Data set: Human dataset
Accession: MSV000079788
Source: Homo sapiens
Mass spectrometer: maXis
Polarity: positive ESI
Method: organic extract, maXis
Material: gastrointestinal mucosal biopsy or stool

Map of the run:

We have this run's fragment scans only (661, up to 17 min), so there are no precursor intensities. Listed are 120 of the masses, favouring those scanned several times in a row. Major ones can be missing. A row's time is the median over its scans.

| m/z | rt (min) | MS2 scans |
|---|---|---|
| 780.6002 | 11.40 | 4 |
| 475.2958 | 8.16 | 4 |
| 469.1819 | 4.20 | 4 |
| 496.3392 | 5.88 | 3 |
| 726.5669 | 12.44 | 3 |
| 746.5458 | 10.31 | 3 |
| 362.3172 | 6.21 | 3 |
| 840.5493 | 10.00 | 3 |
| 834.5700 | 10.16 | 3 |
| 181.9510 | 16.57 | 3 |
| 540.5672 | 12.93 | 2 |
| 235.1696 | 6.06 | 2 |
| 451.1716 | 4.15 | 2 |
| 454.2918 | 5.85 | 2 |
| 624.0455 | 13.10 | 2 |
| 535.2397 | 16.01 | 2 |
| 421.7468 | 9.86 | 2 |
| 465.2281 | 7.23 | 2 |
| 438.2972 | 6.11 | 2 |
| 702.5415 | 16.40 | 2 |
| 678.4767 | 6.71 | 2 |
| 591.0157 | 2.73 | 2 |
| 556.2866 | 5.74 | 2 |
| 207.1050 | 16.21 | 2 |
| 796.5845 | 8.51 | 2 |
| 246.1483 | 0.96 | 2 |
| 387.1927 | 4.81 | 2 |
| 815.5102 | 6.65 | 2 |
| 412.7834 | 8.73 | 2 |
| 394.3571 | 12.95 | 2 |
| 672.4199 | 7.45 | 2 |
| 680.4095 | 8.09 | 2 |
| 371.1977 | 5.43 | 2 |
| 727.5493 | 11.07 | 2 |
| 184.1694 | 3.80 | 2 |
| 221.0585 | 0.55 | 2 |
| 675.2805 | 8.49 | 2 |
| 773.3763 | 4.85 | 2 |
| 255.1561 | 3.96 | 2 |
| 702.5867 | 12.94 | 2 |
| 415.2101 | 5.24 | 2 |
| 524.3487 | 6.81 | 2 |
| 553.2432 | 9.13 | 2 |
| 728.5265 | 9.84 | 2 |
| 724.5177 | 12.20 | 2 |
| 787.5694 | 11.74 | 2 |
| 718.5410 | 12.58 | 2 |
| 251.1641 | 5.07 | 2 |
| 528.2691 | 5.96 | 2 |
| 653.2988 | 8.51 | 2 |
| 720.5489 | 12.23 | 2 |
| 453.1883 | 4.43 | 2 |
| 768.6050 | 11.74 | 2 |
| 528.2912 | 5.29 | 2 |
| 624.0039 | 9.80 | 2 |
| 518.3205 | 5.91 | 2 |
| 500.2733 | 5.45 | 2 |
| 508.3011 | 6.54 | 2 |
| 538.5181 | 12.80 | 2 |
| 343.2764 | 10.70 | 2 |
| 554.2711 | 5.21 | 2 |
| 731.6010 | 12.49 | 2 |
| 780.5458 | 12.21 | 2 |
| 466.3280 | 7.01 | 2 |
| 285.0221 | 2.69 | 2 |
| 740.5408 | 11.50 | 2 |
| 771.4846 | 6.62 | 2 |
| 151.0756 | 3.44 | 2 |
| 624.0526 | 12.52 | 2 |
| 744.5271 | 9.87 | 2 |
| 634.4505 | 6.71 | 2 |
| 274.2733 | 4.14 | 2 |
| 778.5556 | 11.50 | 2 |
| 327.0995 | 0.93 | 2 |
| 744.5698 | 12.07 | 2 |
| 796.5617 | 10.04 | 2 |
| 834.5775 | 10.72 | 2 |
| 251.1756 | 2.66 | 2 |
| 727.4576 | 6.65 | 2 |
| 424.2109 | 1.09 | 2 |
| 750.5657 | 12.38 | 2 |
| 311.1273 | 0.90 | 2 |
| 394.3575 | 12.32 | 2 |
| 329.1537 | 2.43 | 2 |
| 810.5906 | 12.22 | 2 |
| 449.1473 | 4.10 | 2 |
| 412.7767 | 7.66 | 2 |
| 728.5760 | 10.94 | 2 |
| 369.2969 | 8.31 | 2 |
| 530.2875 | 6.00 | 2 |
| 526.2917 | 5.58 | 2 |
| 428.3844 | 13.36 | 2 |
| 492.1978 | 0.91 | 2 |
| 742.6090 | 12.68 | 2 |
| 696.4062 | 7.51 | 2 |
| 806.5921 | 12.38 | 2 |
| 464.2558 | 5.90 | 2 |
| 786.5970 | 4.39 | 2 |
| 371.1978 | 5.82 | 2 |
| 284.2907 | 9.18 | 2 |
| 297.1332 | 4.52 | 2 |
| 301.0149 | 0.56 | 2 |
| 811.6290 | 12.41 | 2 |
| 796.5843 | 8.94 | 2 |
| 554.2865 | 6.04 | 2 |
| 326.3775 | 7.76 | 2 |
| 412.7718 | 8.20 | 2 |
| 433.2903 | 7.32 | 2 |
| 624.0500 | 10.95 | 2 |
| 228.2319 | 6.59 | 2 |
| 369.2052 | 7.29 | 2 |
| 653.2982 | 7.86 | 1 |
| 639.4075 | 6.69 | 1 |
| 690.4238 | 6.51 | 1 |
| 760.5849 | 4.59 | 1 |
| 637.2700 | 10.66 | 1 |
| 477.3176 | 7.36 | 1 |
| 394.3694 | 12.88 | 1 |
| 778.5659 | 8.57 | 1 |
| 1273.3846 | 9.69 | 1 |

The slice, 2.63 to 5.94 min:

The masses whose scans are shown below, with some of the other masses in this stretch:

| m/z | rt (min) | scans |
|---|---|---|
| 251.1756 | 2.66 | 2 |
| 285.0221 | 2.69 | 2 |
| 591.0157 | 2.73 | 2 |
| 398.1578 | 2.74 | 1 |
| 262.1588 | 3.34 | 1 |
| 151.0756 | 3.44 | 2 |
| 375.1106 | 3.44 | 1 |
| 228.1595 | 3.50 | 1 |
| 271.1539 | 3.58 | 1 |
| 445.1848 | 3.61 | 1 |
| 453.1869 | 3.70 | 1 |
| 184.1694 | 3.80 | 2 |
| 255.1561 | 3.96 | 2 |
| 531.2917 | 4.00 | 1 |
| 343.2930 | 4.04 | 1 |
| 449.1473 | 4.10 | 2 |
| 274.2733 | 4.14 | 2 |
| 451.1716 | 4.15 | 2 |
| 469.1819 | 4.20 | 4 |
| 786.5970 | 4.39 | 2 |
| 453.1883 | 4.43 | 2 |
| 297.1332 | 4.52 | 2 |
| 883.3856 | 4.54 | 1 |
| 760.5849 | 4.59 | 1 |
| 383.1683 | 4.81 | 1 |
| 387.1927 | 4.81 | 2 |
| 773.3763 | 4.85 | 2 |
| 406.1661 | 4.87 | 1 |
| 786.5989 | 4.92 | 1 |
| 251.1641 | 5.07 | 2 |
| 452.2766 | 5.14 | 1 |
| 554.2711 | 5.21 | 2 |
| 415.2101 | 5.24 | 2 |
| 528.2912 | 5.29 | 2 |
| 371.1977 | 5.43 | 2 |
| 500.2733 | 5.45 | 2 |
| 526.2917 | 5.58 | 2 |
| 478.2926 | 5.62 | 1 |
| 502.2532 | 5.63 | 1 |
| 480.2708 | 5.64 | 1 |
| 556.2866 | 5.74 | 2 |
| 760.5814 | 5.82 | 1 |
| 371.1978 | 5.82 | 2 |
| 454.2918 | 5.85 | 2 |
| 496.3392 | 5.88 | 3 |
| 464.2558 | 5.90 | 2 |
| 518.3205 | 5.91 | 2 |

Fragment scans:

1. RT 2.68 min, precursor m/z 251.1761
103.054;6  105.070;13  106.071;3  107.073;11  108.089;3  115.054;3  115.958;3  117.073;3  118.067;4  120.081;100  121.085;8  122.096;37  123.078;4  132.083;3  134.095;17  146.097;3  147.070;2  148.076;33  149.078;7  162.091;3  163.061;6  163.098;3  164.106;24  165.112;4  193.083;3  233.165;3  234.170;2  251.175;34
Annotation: Neutral formula C14H22N2O2 ([M+H]+); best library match Lidocaine-N-Oxide, SMILES CC[N+]([O-])(CC)CC(=O)Nc1c(C)cccc1C. Class: Organic acids and derivatives > Carboxylic acids and derivatives.

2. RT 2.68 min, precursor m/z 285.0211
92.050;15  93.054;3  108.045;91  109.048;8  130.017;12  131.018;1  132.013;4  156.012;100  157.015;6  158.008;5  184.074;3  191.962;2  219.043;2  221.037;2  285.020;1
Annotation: Sulfachloropyridazine, Nc1ccc(S(=O)(=O)Nc2ccc(Cl)nn2)cc1 or a close isomer (C10H9ClN4O2S, [M+H]+). Class: Benzene and substituted derivatives.
Structure candidates for C10H9ClN4O2S [M+H]+, most likely first: Sulfachloropyridazine, Nc1ccc(S(=O)(=O)Nc2ccc(Cl)nn2)cc1, p=0.45; Sulfaclozine, Nc1ccc(S(=O)(=O)Nc2cncc(Cl)n2)cc1, p=0.04; none of these, p=0.51

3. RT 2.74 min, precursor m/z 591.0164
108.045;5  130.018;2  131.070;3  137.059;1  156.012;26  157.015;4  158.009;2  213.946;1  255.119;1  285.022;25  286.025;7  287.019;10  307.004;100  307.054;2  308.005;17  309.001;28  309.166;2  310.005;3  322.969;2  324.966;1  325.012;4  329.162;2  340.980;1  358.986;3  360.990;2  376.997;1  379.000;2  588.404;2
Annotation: Comes out with scan 2, and together they fit one molecule, C10H9ClN4O2S, as [M+H]+ there and [2M+Na]+ here. That would make the ion C20H18Cl2N8NaO4S2+.

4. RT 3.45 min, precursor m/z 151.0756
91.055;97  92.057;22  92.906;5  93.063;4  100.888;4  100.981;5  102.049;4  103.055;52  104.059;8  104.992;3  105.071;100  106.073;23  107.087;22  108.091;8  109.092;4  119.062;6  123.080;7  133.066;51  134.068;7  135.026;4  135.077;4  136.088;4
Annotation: C9H11O2+; most likely C9H10O2 as [M+H]+. No structure assigned. Class: Benzene and substituted derivatives.
Structure candidates for C9H10O2 [M+H]+, most likely first: 3,5-dimethylbenzoic acid, Cc1cc(C)cc(C(=O)O)c1, p=0.12; 3,4-Dimethylbenzoic acid, Cc1ccc(C(=O)O)cc1C, p=0.05; 2,4-dimethylbenzoic acid, Cc1ccc(C(=O)O)c(C)c1, p=0.04; none of these, p=0.79

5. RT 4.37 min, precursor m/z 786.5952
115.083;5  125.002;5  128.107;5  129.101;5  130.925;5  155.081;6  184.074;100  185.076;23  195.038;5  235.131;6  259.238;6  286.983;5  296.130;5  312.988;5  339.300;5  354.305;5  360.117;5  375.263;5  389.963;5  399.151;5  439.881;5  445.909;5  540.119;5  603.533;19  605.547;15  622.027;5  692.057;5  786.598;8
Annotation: phosphatidylcholine; PC 36:2; C44H84NO8P; [M+H]+.

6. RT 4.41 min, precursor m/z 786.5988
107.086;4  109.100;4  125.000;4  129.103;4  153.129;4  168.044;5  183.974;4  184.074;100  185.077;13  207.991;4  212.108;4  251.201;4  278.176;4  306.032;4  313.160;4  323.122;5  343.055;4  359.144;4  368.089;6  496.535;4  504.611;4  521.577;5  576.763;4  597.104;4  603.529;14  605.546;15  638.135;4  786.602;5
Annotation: [M+H]+ of PC 36:2, C44H84NO8P (rule-based lipid annotation).

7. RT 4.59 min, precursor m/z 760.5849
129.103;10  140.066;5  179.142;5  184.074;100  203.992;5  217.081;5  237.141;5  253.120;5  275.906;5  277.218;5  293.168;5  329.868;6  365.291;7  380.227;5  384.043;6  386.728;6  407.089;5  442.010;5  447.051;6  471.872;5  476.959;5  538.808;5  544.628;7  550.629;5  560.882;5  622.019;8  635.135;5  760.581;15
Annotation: phosphatidylcholine; PC 34:1; C42H82NO8P; [M+H]+.

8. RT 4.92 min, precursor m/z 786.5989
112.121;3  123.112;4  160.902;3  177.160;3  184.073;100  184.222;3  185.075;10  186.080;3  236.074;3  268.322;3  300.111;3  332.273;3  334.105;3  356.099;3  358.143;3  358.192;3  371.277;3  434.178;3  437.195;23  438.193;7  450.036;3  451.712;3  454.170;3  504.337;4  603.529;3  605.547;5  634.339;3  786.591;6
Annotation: Level 3: PC 36:2 | C44H84NO8P | [M+H]+. Only the total of carbons and double bonds is known.

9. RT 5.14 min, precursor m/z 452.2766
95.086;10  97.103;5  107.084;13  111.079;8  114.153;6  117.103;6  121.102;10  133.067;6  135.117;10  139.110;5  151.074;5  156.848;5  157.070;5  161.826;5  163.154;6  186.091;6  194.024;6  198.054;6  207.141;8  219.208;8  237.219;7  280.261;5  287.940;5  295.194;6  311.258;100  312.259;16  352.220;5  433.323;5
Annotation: LPE 16:1, C21H42NO7P, [M+H]+; lysophosphatidylethanolamine by its class-specific fragments.

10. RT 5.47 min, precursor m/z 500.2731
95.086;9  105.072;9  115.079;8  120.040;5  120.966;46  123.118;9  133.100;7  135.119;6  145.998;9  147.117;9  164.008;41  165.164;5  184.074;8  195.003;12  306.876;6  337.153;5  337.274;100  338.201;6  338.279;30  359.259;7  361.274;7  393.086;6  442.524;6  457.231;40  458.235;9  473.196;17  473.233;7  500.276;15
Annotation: Composition C23H44NNaO7P+; not identified further. Class: Glycerophospholipids.

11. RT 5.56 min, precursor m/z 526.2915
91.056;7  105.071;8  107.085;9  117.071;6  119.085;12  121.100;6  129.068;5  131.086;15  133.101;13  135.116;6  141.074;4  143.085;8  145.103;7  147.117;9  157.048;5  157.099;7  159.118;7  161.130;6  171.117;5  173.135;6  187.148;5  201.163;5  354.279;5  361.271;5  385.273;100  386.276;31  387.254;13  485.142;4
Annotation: [M+H]+ of LPE 22:6, C27H44NO7P (rule-based lipid annotation).

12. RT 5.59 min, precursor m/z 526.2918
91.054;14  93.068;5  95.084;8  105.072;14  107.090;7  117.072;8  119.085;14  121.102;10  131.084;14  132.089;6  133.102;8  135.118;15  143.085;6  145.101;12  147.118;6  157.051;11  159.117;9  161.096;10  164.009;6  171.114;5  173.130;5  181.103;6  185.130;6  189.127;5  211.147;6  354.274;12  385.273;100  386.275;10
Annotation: lysophosphatidylethanolamine; LPE 22:6; C27H44NO7P; [M+H]+.

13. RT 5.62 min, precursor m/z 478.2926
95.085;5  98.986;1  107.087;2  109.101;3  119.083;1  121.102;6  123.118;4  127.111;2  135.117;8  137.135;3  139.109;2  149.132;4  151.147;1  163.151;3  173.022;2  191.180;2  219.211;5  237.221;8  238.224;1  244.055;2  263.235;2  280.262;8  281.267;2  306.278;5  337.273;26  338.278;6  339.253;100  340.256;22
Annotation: Composition C23H45NO7P+; not identified further. Class: Glycerophospholipids.

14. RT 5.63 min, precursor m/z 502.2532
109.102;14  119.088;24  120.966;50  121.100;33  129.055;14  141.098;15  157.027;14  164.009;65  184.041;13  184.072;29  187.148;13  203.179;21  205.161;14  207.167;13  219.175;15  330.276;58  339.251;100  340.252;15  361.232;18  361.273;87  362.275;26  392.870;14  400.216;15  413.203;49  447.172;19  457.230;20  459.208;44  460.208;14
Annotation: Composition C22H42NNaO8P+; not identified further. Class: Glycerophospholipids. Another ion of the same compound would help confirm this.

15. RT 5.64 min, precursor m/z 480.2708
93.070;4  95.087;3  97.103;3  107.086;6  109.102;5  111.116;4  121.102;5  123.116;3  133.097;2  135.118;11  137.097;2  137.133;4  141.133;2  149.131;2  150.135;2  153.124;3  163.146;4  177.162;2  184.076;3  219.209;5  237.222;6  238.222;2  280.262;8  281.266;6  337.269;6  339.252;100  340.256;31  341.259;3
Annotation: Composition C22H43NO8P+; not identified further. Class: Glycerophospholipids.

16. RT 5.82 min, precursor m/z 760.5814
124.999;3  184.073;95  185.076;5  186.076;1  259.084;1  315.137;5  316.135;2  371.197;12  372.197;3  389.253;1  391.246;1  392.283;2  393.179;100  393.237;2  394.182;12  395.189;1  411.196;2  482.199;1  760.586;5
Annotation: Fragments are those of a phosphatidylcholine. Mass fits PC 34:1, C42H82NO8P, as [M+H]+.

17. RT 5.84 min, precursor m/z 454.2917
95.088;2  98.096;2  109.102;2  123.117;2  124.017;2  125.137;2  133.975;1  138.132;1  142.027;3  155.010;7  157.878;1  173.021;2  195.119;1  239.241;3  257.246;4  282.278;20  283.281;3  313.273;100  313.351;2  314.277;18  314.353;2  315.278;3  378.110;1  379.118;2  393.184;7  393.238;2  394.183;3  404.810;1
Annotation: Lipid: LPE 16:0 (C21H44NO7P, [M+H]+).

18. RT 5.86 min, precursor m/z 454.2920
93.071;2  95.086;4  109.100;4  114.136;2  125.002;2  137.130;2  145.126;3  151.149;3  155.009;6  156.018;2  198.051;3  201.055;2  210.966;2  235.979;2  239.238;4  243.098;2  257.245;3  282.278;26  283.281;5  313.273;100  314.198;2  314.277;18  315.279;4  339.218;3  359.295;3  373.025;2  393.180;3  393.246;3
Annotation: Lipid: LPE 16:0 (C21H44NO7P, [M+H]+).

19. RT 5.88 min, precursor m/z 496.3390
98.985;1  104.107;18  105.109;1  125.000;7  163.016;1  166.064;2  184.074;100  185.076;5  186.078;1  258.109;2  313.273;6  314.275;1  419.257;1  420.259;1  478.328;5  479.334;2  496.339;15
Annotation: LPC 16:0, C24H50NO7P, [M+H]+; lysophosphatidylcholine by its class-specific fragments.

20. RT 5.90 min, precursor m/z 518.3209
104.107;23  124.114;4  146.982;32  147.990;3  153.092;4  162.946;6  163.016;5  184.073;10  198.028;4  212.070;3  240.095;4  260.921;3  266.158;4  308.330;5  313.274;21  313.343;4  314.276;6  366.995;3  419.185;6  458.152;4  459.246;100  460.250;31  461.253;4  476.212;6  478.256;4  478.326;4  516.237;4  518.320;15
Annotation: Appears at about the same time as scan 19, and together they fit one molecule, C24H50NO7P, as [M+H]+ there and [M+Na]+ here. [M+Na]+ of LPC 16:0, C24H50NO7P.

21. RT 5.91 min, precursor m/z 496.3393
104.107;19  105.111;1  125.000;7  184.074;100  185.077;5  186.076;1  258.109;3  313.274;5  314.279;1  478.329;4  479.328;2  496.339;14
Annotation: LPC 16:0, C24H50NO7P, [M+H]+; lysophosphatidylcholine by its class-specific fragments.

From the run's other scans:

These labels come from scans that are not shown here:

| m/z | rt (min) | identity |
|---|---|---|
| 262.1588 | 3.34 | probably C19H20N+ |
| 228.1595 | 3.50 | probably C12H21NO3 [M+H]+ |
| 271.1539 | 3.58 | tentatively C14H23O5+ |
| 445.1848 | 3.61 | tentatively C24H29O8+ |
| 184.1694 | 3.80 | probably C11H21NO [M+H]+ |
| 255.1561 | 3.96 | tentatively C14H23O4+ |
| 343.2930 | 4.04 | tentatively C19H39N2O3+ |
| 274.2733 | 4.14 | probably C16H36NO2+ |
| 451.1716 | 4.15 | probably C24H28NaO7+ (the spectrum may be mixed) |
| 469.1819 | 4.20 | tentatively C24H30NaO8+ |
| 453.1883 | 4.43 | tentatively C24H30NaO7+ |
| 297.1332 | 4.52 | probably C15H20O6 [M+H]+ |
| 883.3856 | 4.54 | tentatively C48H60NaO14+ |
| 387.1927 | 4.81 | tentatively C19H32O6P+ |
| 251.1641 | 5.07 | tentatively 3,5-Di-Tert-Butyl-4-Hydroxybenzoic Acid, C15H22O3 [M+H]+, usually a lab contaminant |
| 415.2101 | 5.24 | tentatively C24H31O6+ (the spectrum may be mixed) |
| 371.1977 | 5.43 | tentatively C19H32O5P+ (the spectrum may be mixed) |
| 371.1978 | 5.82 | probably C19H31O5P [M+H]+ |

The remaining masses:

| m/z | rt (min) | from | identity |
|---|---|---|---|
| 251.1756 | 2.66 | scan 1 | putatively Lidocaine-N-Oxide, C14H22N2O2 [M+H]+ |
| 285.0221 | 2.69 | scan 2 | Sulfachloropyridazine or an isomer, C10H9ClN4O2S [M+H]+, often an added standard |
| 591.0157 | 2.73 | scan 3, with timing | probably [2M+Na]+ of the molecule that gives 285.0221 (Sulfachloropyridazine or an isomer), often an added standard |
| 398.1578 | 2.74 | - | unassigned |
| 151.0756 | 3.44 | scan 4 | probably C9H10O2 [M+H]+ |
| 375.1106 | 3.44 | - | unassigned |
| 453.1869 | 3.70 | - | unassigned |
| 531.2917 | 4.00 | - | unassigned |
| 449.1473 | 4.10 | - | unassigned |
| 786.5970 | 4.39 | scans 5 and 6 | PC 36:2, C44H84NO8P [M+H]+ |
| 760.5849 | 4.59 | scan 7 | PC 34:1, C42H82NO8P [M+H]+ |
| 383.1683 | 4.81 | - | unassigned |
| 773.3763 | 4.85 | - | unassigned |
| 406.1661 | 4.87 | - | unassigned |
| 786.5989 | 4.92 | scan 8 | PC 36:2, C44H84NO8P [M+H]+ |
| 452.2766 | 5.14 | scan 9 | LPE 16:1, C21H42NO7P [M+H]+ |
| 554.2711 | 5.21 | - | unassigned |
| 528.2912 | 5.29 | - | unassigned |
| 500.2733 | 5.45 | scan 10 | C23H44NNaO7P+ |
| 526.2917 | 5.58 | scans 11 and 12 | LPE 22:6, C27H44NO7P [M+H]+ |
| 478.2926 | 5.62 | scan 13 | C23H45NO7P+ |
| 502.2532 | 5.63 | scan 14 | probably C22H42NNaO8P+ |
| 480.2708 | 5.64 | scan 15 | C22H43NO8P+ |
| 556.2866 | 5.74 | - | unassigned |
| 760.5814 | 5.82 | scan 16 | PC 34:1, C42H82NO8P [M+H]+ |
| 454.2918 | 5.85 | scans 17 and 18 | LPE 16:0, C21H44NO7P [M+H]+ |
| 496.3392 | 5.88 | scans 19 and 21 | LPC 16:0, C24H50NO7P [M+H]+ |
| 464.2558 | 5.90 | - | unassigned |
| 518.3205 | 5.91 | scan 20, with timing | probably [M+Na]+ of the molecule that gives 496.3392 (LPC 16:0) |

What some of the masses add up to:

- At 2.69 min, 2 masses probably come from one molecule, Sulfachloropyridazine or an isomer (C10H9ClN4O2S), often an added standard: 285.0221 [M+H]+ and 591.0157 [2M+Na]+.
- At 5.88 min, 2 masses probably come from one molecule, LPC 16:0 (C24H50NO7P): 496.3392 [M+H]+ and 518.3205 [M+Na]+.